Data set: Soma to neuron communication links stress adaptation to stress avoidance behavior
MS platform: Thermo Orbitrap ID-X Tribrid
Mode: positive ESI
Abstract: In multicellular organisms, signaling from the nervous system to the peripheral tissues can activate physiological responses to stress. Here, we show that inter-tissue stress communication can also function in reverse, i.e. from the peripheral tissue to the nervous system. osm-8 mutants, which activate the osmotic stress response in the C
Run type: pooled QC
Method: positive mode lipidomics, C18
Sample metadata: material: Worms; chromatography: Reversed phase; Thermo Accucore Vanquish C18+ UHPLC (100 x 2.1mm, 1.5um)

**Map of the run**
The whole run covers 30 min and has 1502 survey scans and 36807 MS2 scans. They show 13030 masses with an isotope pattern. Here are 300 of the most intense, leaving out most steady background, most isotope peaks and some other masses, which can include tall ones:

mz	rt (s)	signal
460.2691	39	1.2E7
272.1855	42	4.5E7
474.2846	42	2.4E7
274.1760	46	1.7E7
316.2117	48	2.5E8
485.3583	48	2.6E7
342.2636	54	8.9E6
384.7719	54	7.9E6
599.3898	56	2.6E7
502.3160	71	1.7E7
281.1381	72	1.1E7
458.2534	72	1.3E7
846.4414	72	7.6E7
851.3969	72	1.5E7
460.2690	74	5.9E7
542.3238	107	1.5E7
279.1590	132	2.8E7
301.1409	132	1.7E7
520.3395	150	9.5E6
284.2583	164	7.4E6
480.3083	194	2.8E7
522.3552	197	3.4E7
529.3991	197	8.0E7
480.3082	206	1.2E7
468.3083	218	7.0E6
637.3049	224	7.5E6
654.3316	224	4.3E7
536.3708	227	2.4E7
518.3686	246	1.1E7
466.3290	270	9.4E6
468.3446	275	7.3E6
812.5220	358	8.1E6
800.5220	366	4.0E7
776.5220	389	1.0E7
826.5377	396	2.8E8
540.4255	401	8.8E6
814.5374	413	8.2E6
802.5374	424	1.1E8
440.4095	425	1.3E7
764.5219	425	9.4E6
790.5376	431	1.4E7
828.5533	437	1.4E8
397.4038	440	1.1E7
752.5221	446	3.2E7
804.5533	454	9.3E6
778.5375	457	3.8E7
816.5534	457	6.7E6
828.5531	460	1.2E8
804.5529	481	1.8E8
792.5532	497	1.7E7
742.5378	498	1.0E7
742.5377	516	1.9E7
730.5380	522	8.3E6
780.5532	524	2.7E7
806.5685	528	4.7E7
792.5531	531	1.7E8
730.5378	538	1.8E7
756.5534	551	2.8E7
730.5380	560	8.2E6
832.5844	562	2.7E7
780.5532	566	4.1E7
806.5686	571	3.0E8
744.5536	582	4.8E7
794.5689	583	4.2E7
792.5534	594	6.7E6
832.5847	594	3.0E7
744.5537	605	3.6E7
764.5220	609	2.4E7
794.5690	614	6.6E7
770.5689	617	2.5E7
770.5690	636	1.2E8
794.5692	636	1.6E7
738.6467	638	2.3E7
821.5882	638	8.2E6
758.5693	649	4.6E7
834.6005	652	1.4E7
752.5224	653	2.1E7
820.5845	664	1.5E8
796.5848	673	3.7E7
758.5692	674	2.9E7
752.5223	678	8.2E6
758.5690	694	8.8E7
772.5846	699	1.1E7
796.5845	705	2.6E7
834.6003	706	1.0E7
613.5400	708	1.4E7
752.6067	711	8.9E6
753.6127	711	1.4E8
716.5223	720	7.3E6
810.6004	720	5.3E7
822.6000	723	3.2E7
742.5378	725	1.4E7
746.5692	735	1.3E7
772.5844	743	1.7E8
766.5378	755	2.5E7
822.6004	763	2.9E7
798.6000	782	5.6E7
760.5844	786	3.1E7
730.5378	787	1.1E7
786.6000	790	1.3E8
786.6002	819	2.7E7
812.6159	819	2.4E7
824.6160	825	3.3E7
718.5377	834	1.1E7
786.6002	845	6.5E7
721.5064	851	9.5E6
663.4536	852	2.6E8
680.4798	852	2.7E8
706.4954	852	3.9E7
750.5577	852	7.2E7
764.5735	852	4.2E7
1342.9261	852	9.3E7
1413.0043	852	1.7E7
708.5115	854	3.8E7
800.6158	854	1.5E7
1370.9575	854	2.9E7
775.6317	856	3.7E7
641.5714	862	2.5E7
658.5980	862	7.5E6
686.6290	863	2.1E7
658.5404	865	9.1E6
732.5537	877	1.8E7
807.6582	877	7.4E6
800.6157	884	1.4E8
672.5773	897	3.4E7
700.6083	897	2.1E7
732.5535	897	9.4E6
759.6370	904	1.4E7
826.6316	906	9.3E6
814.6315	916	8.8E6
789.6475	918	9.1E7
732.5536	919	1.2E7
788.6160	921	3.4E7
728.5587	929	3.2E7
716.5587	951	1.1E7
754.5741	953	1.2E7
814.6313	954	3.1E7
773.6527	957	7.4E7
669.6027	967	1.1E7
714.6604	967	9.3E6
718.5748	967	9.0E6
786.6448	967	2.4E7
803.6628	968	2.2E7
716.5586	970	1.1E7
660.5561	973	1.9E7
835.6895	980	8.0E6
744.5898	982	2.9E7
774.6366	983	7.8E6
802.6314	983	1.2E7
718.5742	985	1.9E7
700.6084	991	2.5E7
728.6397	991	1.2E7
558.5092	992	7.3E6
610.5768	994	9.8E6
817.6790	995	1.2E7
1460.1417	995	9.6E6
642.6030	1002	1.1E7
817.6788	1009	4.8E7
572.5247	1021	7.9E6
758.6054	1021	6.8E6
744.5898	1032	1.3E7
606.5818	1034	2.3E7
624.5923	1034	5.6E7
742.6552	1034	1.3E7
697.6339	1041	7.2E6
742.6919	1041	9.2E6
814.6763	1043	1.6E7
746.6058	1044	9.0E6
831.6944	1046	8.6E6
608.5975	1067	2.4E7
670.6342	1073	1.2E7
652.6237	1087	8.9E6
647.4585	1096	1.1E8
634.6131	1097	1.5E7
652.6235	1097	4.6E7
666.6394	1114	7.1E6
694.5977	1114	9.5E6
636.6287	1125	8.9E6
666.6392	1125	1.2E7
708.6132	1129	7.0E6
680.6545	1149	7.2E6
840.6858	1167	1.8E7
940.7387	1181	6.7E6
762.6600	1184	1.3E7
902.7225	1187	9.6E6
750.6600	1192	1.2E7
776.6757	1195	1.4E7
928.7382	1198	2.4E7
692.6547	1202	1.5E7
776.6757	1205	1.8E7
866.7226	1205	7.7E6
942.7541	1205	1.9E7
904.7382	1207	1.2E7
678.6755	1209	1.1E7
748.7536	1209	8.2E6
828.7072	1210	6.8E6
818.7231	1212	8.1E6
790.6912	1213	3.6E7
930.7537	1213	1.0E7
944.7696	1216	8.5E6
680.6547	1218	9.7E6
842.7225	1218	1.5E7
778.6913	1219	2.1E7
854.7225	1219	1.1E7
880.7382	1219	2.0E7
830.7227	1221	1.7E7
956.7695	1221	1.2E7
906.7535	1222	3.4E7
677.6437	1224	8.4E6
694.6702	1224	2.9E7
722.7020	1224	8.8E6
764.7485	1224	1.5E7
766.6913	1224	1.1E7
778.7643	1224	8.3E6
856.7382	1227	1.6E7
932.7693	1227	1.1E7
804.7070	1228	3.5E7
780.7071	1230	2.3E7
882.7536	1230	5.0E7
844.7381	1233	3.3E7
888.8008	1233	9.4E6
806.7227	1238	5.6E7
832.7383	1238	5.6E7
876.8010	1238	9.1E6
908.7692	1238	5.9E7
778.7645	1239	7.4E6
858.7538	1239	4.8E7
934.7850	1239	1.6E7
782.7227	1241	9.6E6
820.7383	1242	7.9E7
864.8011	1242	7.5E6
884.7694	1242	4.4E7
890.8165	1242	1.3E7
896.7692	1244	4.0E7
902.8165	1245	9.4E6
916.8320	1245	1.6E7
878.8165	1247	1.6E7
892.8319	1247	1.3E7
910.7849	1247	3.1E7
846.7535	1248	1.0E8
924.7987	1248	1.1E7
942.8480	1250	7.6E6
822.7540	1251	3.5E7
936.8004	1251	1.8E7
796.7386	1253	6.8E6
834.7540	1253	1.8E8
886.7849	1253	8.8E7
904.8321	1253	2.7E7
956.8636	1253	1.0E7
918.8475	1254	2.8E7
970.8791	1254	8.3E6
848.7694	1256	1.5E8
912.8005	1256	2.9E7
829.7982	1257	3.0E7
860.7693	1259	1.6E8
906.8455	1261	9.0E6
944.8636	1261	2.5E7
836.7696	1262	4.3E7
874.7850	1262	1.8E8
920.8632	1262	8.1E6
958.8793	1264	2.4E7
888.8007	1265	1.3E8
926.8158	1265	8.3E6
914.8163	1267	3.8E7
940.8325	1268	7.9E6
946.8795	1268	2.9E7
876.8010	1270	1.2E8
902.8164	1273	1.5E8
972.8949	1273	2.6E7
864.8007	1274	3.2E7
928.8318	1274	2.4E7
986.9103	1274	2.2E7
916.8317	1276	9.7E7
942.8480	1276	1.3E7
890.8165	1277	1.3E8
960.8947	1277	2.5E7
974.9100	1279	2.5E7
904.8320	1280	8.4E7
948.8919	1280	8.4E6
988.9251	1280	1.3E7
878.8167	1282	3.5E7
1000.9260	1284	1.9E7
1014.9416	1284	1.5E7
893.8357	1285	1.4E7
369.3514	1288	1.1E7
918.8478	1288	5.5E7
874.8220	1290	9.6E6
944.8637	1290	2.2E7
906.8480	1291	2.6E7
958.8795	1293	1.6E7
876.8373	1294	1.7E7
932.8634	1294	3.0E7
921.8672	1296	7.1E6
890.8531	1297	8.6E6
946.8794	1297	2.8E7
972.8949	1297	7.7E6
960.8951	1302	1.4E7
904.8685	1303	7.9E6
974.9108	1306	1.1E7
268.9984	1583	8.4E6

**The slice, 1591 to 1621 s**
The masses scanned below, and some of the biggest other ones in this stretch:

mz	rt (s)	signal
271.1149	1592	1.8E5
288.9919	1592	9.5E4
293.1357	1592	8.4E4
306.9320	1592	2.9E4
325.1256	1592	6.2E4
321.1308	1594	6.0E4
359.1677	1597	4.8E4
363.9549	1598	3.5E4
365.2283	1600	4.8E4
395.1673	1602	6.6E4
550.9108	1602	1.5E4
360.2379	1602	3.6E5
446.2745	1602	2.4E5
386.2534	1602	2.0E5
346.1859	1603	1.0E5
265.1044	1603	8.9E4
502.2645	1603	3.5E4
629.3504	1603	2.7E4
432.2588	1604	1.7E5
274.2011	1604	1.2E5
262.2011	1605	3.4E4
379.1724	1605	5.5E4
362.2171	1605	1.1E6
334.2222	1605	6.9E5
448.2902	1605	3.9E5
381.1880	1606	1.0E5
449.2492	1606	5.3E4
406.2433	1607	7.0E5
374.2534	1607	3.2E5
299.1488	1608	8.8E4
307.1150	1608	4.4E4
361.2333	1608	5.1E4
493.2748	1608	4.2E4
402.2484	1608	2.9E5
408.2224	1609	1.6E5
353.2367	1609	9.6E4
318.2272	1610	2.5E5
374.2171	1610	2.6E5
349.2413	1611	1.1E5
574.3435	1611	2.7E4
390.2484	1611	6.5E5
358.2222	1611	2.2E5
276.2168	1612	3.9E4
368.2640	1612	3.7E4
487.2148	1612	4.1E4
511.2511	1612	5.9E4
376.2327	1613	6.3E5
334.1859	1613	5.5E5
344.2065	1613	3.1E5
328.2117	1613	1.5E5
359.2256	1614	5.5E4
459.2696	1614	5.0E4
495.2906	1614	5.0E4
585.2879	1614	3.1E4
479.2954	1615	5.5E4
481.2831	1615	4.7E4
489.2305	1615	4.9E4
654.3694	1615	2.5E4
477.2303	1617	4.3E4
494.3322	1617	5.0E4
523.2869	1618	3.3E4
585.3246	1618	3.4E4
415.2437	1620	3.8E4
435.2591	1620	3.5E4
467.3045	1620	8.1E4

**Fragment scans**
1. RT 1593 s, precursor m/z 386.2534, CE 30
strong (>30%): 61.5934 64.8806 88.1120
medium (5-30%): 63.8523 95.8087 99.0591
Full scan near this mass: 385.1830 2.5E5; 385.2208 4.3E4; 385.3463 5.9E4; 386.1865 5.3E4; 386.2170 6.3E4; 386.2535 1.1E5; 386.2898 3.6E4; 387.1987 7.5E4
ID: Best ion formula, uncertain: C20H36NO6+. This scan alone may not settle the call. Some main peaks are unassigned, so the spectrum may be mixed. The spectrum may be mixed.

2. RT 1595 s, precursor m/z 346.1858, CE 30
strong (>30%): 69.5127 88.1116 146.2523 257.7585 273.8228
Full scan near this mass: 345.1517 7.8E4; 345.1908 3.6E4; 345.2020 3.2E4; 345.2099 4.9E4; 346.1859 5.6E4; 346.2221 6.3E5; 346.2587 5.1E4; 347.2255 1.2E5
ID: Best ion formula, uncertain: C16H28NO7+. This scan alone may not settle the call. Some main peaks are unassigned, so the spectrum may be mixed. The spectrum may be mixed.

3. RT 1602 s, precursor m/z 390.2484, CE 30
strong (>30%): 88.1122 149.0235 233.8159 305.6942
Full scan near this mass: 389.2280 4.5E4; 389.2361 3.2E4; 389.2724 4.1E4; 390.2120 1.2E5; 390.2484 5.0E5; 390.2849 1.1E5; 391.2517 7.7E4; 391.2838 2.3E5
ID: Best ion formula, uncertain: C19H36NO7+. This scan alone may not settle the call. (p = 0.83).
Peaks: 149.0235 = C8H5O3+ | 88.1122 = C5H14N+

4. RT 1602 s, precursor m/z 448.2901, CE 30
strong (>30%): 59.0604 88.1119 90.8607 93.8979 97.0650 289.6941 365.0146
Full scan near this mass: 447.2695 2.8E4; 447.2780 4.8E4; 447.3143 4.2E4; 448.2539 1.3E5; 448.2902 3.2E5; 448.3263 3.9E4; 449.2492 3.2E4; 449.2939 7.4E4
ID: Ion formula C22H42NO8+; adduct and structure open. This scan alone may not settle the call. Some main peaks are unassigned, so the spectrum may be mixed.

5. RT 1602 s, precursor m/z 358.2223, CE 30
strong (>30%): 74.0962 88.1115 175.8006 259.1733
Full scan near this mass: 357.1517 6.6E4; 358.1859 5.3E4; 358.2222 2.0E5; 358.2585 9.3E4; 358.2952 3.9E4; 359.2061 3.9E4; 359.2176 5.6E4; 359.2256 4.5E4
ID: Best ion formula, uncertain: C18H32NO6+. This scan alone may not settle the call. (p = 0.75).
Peaks: 88.1115 = C5H14N+ | 74.0962 = C4H12N+

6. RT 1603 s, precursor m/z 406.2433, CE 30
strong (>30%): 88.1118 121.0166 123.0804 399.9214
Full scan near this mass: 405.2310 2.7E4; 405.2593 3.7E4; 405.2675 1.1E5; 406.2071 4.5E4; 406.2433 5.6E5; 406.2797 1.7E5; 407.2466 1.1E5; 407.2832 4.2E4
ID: Best ion formula, uncertain: C19H36NO8+. This scan alone may not settle the call. (p = 0.75).
Peaks: 123.0804 = C8H11O+

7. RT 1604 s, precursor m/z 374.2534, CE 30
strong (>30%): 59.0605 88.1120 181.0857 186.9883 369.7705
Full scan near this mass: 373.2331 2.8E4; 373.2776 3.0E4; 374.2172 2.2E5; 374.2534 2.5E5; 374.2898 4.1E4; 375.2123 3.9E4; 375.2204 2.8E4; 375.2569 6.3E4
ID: Best ion formula, uncertain: C19H36NO6+. This scan alone may not settle the call. Some main peaks are unassigned, so the spectrum may be mixed. The spectrum may be mixed.

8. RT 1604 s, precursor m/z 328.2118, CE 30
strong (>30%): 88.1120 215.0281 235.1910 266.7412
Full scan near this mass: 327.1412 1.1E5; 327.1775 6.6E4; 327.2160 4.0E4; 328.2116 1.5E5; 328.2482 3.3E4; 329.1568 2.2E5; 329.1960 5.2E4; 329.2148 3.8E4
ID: Best ion formula, uncertain: C17H30NO5+. This scan alone may not settle the call. Some main peaks are unassigned, so the spectrum may be mixed. The spectrum may be mixed.

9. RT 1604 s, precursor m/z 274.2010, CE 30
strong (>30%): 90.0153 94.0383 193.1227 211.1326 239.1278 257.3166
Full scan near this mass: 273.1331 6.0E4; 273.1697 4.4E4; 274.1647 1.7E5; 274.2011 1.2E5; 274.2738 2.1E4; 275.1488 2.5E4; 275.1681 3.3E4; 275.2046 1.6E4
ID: Best ion formula, uncertain: C14H28NO4+. Some main peaks are unassigned, so the spectrum may be mixed. The spectrum may be mixed.

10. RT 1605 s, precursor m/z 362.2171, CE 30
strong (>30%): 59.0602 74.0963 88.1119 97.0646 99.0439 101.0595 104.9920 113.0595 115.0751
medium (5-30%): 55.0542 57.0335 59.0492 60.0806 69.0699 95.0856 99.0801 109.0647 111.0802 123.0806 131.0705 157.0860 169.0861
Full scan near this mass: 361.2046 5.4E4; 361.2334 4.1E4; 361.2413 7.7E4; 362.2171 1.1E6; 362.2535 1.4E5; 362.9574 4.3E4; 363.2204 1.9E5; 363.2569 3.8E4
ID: Best ion formula, uncertain: C17H32NO7+. (p = 0.59).
Peaks: 169.0861 = C9H13O3+ | 157.0860 = C8H13O3+ | 131.0705 = C6H11O3+ | 123.0806 = C8H11O+ | 115.0751 = C6H11O2+ | 113.0595 = C6H9O2+ | 111.0802 = C7H11O+ | 109.0647 = C7H9O+ | 101.0595 = C5H9O2+ | 99.0801 = C6H11O+ | 99.0439 = C5H7O2+ | 97.0646 = C6H9O+ | 95.0856 = C7H11+ | 69.0699 = C5H9+ | 59.0492 = C3H7O+ | 57.0335 = C3H5O+ | 55.0542 = C4H7+

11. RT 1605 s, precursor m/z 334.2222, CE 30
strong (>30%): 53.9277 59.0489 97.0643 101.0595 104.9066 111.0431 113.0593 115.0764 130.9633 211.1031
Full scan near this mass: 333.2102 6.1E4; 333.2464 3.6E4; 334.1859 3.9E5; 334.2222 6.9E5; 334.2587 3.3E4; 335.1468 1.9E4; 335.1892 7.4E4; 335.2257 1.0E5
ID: Best ion formula, uncertain: C16H32NO6+. (p = 0.77).
Peaks: 113.0593 = C6H9O2+ | 111.0431 = C6H7O2+ | 101.0595 = C5H9O2+ | 97.0643 = C6H9O+ | 59.0489 = C3H7O+

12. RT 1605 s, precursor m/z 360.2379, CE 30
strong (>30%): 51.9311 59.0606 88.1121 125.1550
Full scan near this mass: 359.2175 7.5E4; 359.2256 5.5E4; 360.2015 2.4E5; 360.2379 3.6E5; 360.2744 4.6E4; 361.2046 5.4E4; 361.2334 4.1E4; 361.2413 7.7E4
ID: Best ion formula, uncertain: C18H34NO6+. This scan alone may not settle the call. Some main peaks are unassigned, so the spectrum may be mixed.

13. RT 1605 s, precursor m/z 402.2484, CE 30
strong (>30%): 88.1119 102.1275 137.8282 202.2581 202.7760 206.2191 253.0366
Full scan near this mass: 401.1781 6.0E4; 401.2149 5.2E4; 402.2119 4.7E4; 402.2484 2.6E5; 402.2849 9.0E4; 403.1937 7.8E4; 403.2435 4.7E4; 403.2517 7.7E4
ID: Best ion formula, uncertain: C20H36NO7+. Another ion of the same compound would help confirm this. Some main peaks are unassigned, so the spectrum may be mixed.

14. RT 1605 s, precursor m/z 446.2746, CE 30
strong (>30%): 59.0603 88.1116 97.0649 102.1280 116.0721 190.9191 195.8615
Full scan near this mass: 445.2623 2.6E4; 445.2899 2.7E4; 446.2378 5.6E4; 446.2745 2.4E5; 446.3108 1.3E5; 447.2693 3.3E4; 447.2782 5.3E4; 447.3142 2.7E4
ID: Best ion formula, uncertain: C22H40NO8+. Another ion of the same compound would help confirm this. (p = 0.72).
Peaks: 102.1280 = C6H16N+ | 97.0649 = C6H9O+ | 88.1116 = C5H14N+

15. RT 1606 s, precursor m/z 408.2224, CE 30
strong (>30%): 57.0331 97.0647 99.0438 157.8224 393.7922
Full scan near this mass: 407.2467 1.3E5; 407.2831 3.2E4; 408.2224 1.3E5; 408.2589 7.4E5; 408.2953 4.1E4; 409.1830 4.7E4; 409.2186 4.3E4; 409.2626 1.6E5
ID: Best ion formula, uncertain: C18H34NO9+. Another ion of the same compound would help confirm this. (p = 0.55) The spectrum may be mixed.
Peaks: 99.0438 = C5H7O2+ | 97.0647 = C6H9O+ | 57.0331 = C3H5O+

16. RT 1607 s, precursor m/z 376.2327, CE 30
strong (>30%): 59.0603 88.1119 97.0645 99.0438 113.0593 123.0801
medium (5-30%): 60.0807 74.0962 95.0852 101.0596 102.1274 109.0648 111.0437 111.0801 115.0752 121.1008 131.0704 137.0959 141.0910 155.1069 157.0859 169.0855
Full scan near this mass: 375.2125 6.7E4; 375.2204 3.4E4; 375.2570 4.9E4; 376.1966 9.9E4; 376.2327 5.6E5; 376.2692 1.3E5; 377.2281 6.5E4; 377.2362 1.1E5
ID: Best ion formula, uncertain: C18H34NO7+. (p = 0.65).
Peaks: 169.0855 = C9H13O3+ | 157.0859 = C8H13O3+ | 155.1069 = C9H15O2+ | 141.0910 = C8H13O2+ | 137.0959 = C9H13O+ | 131.0704 = C6H11O3+ | 123.0801 = C8H11O+ | 121.1008 = C9H13+ | 115.0752 = C6H11O2+ | 113.0593 = C6H9O2+ | 111.0801 = C7H11O+ | 111.0437 = C6H7O2+ | 109.0648 = C7H9O+ | 101.0596 = C5H9O2+ | 99.0438 = C5H7O2+ | 97.0645 = C6H9O+ | 95.0852 = C7H11+

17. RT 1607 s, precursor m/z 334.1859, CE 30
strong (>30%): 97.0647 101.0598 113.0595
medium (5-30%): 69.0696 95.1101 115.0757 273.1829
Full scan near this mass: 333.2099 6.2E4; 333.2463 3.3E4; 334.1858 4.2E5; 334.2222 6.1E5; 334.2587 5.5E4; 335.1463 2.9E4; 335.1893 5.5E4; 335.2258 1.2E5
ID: C15H28NO7+; most likely C15H24O7 as [M+NH4]+. No structure assigned. (p = 0.75) The spectrum may be mixed.
Peaks: 115.0757 = C6H11O2+ | 113.0595 = C6H9O2+ | 101.0598 = C5H9O2+ | 97.0647 = C6H9O+ | 69.0696 = C5H9+

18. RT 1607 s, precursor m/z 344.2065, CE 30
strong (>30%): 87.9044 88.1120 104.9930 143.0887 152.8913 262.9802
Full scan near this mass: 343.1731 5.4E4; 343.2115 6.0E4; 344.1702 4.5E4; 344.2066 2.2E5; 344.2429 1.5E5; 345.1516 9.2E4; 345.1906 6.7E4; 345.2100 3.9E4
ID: Best ion formula, uncertain: C17H30NO6+. This scan alone may not settle the call. Some main peaks are unassigned, so the spectrum may be mixed. The spectrum may be mixed.

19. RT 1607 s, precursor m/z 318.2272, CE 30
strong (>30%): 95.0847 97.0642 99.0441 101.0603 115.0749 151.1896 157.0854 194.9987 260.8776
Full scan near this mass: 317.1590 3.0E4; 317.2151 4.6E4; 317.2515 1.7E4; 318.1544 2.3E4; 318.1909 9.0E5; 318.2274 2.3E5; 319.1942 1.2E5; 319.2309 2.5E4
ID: Best ion formula, uncertain: C16H32NO5+. (p = 0.83) The spectrum may be mixed.
Peaks: 157.0854 = C8H13O3+ | 115.0749 = C6H11O2+ | 101.0603 = C5H9O2+ | 99.0441 = C5H7O2+ | 97.0642 = C6H9O+ | 95.0847 = C7H11+

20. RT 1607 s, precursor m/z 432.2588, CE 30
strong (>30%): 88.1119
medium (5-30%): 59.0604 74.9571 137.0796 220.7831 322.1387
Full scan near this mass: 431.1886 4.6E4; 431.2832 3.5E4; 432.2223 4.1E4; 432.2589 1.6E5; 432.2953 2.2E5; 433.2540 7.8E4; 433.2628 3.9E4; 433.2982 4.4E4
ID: Fragments with one fitting formula: 88.1119 C5H14N+, 59.0604 C2H7N2+. The spectrum may be mixed.

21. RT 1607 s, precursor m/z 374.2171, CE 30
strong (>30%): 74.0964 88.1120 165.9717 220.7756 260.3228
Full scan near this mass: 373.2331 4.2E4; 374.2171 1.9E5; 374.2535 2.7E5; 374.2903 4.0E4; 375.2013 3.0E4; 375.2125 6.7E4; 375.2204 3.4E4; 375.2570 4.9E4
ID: Best ion formula, uncertain: C18H32NO7+. This scan alone may not settle the call. (p = 0.80) The spectrum may be mixed.
Peaks: 88.1120 = C5H14N+ | 74.0964 = C4H12N+

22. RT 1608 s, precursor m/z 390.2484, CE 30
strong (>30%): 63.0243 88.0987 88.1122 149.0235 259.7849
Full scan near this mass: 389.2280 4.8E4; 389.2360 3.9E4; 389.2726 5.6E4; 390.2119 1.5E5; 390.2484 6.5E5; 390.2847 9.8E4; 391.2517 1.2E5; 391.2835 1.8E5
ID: Best ion formula, uncertain: C19H36NO7+. This scan alone may not settle the call. (p = 0.83).
Peaks: 149.0235 = C8H5O3+ | 88.1122 = C5H14N+

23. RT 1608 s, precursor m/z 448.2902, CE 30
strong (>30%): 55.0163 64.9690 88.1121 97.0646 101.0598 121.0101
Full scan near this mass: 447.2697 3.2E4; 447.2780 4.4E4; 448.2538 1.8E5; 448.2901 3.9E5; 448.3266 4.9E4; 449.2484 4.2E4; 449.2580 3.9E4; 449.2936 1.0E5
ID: Ion formula C22H42NO8+; adduct and structure open. This scan alone may not settle the call. (p = 0.91).
Peaks: 101.0598 = C5H9O2+ | 97.0646 = C6H9O+

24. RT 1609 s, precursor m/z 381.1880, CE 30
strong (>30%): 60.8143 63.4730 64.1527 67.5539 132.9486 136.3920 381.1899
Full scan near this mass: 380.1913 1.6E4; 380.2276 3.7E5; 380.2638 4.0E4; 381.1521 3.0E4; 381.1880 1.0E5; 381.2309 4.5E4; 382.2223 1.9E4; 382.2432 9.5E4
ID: Best ion formula, uncertain: C18H30NaO7+. Another ion of the same compound would help confirm this. Some main peaks are unassigned, so the spectrum may be mixed.

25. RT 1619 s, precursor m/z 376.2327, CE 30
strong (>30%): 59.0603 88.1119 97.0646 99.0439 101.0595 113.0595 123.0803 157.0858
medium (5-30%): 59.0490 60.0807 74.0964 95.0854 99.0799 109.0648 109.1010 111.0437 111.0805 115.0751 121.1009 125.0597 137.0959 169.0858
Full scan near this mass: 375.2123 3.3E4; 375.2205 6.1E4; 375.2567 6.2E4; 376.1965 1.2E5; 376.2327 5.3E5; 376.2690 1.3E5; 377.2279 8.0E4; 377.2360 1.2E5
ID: Best ion formula, uncertain: C18H34NO7+. (p = 0.65).
Peaks: 169.0858 = C9H13O3+ | 157.0858 = C8H13O3+ | 137.0959 = C9H13O+ | 125.0597 = C7H9O2+ | 123.0803 = C8H11O+ | 121.1009 = C9H13+ | 115.0751 = C6H11O2+ | 113.0595 = C6H9O2+ | 111.0805 = C7H11O+ | 111.0437 = C6H7O2+ | 109.1010 = C8H13+ | 109.0648 = C7H9O+ | 101.0595 = C5H9O2+ | 99.0799 = C6H11O+ | 99.0439 = C5H7O2+ | 97.0646 = C6H9O+ | 95.0854 = C7H11+ | 59.0490 = C3H7O+

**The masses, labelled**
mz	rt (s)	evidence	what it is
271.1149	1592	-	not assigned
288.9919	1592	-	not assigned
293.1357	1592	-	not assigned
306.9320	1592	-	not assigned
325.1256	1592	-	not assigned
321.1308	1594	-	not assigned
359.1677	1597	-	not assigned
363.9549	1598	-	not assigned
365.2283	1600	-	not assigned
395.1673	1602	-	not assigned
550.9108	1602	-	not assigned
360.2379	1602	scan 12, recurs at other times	tentatively C18H34NO6+ (the spectrum may be mixed) (perhaps background, or a peak's tail)
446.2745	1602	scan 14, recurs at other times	tentatively C22H40NO8+ (perhaps background, or a peak's tail)
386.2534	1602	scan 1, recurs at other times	tentatively C20H36NO6+ (the spectrum may be mixed) (perhaps background, or a peak's tail)
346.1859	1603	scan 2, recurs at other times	tentatively C16H28NO7+ (the spectrum may be mixed) (perhaps background, or a peak's tail)
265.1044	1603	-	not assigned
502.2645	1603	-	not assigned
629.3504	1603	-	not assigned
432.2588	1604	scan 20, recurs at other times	not assigned (perhaps background, or a peak's tail)
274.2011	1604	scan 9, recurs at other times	tentatively C14H28NO4+ (the spectrum may be mixed) (perhaps background, or a peak's tail)
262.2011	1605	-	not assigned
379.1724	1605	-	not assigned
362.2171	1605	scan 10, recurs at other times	tentatively C17H32NO7+ (perhaps background, or a peak's tail)
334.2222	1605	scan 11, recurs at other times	tentatively C16H32NO6+ (perhaps background, or a peak's tail)
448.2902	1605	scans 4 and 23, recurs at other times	probably C22H42NO8+ (the spectrum may be mixed) (perhaps background, or a peak's tail)
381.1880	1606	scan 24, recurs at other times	tentatively C18H30NaO7+ (the spectrum may be mixed) (perhaps background, or a peak's tail)
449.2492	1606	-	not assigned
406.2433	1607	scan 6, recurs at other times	tentatively C19H36NO8+ (perhaps background, or a peak's tail)
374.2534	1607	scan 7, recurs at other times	tentatively C19H36NO6+ (the spectrum may be mixed) (perhaps background, or a peak's tail)
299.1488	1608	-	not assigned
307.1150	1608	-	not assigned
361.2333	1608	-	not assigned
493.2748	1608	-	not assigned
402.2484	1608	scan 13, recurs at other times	tentatively C20H36NO7+ (the spectrum may be mixed) (perhaps background, or a peak's tail)
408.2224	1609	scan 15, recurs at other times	tentatively C18H34NO9+ (the spectrum may be mixed) (perhaps background, or a peak's tail)
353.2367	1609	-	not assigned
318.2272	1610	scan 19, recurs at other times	tentatively C16H32NO5+ (the spectrum may be mixed) (perhaps background, or a peak's tail)
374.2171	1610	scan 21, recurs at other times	tentatively C18H32NO7+ (the spectrum may be mixed) (perhaps background, or a peak's tail)
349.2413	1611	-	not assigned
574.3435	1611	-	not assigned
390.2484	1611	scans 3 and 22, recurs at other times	tentatively C19H36NO7+ (perhaps background, or a peak's tail)
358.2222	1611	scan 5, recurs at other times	tentatively C18H32NO6+ (perhaps background, or a peak's tail)
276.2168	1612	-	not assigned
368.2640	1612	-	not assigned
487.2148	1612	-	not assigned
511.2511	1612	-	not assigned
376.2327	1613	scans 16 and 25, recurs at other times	tentatively C18H34NO7+ (perhaps background, or a peak's tail)
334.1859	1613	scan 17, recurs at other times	probably C15H24O7 [M+NH4]+ (the spectrum may be mixed) (perhaps background, or a peak's tail)
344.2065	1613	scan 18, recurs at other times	tentatively C17H30NO6+ (the spectrum may be mixed) (perhaps background, or a peak's tail)
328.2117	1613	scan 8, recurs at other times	tentatively C17H30NO5+ (the spectrum may be mixed) (perhaps background, or a peak's tail)
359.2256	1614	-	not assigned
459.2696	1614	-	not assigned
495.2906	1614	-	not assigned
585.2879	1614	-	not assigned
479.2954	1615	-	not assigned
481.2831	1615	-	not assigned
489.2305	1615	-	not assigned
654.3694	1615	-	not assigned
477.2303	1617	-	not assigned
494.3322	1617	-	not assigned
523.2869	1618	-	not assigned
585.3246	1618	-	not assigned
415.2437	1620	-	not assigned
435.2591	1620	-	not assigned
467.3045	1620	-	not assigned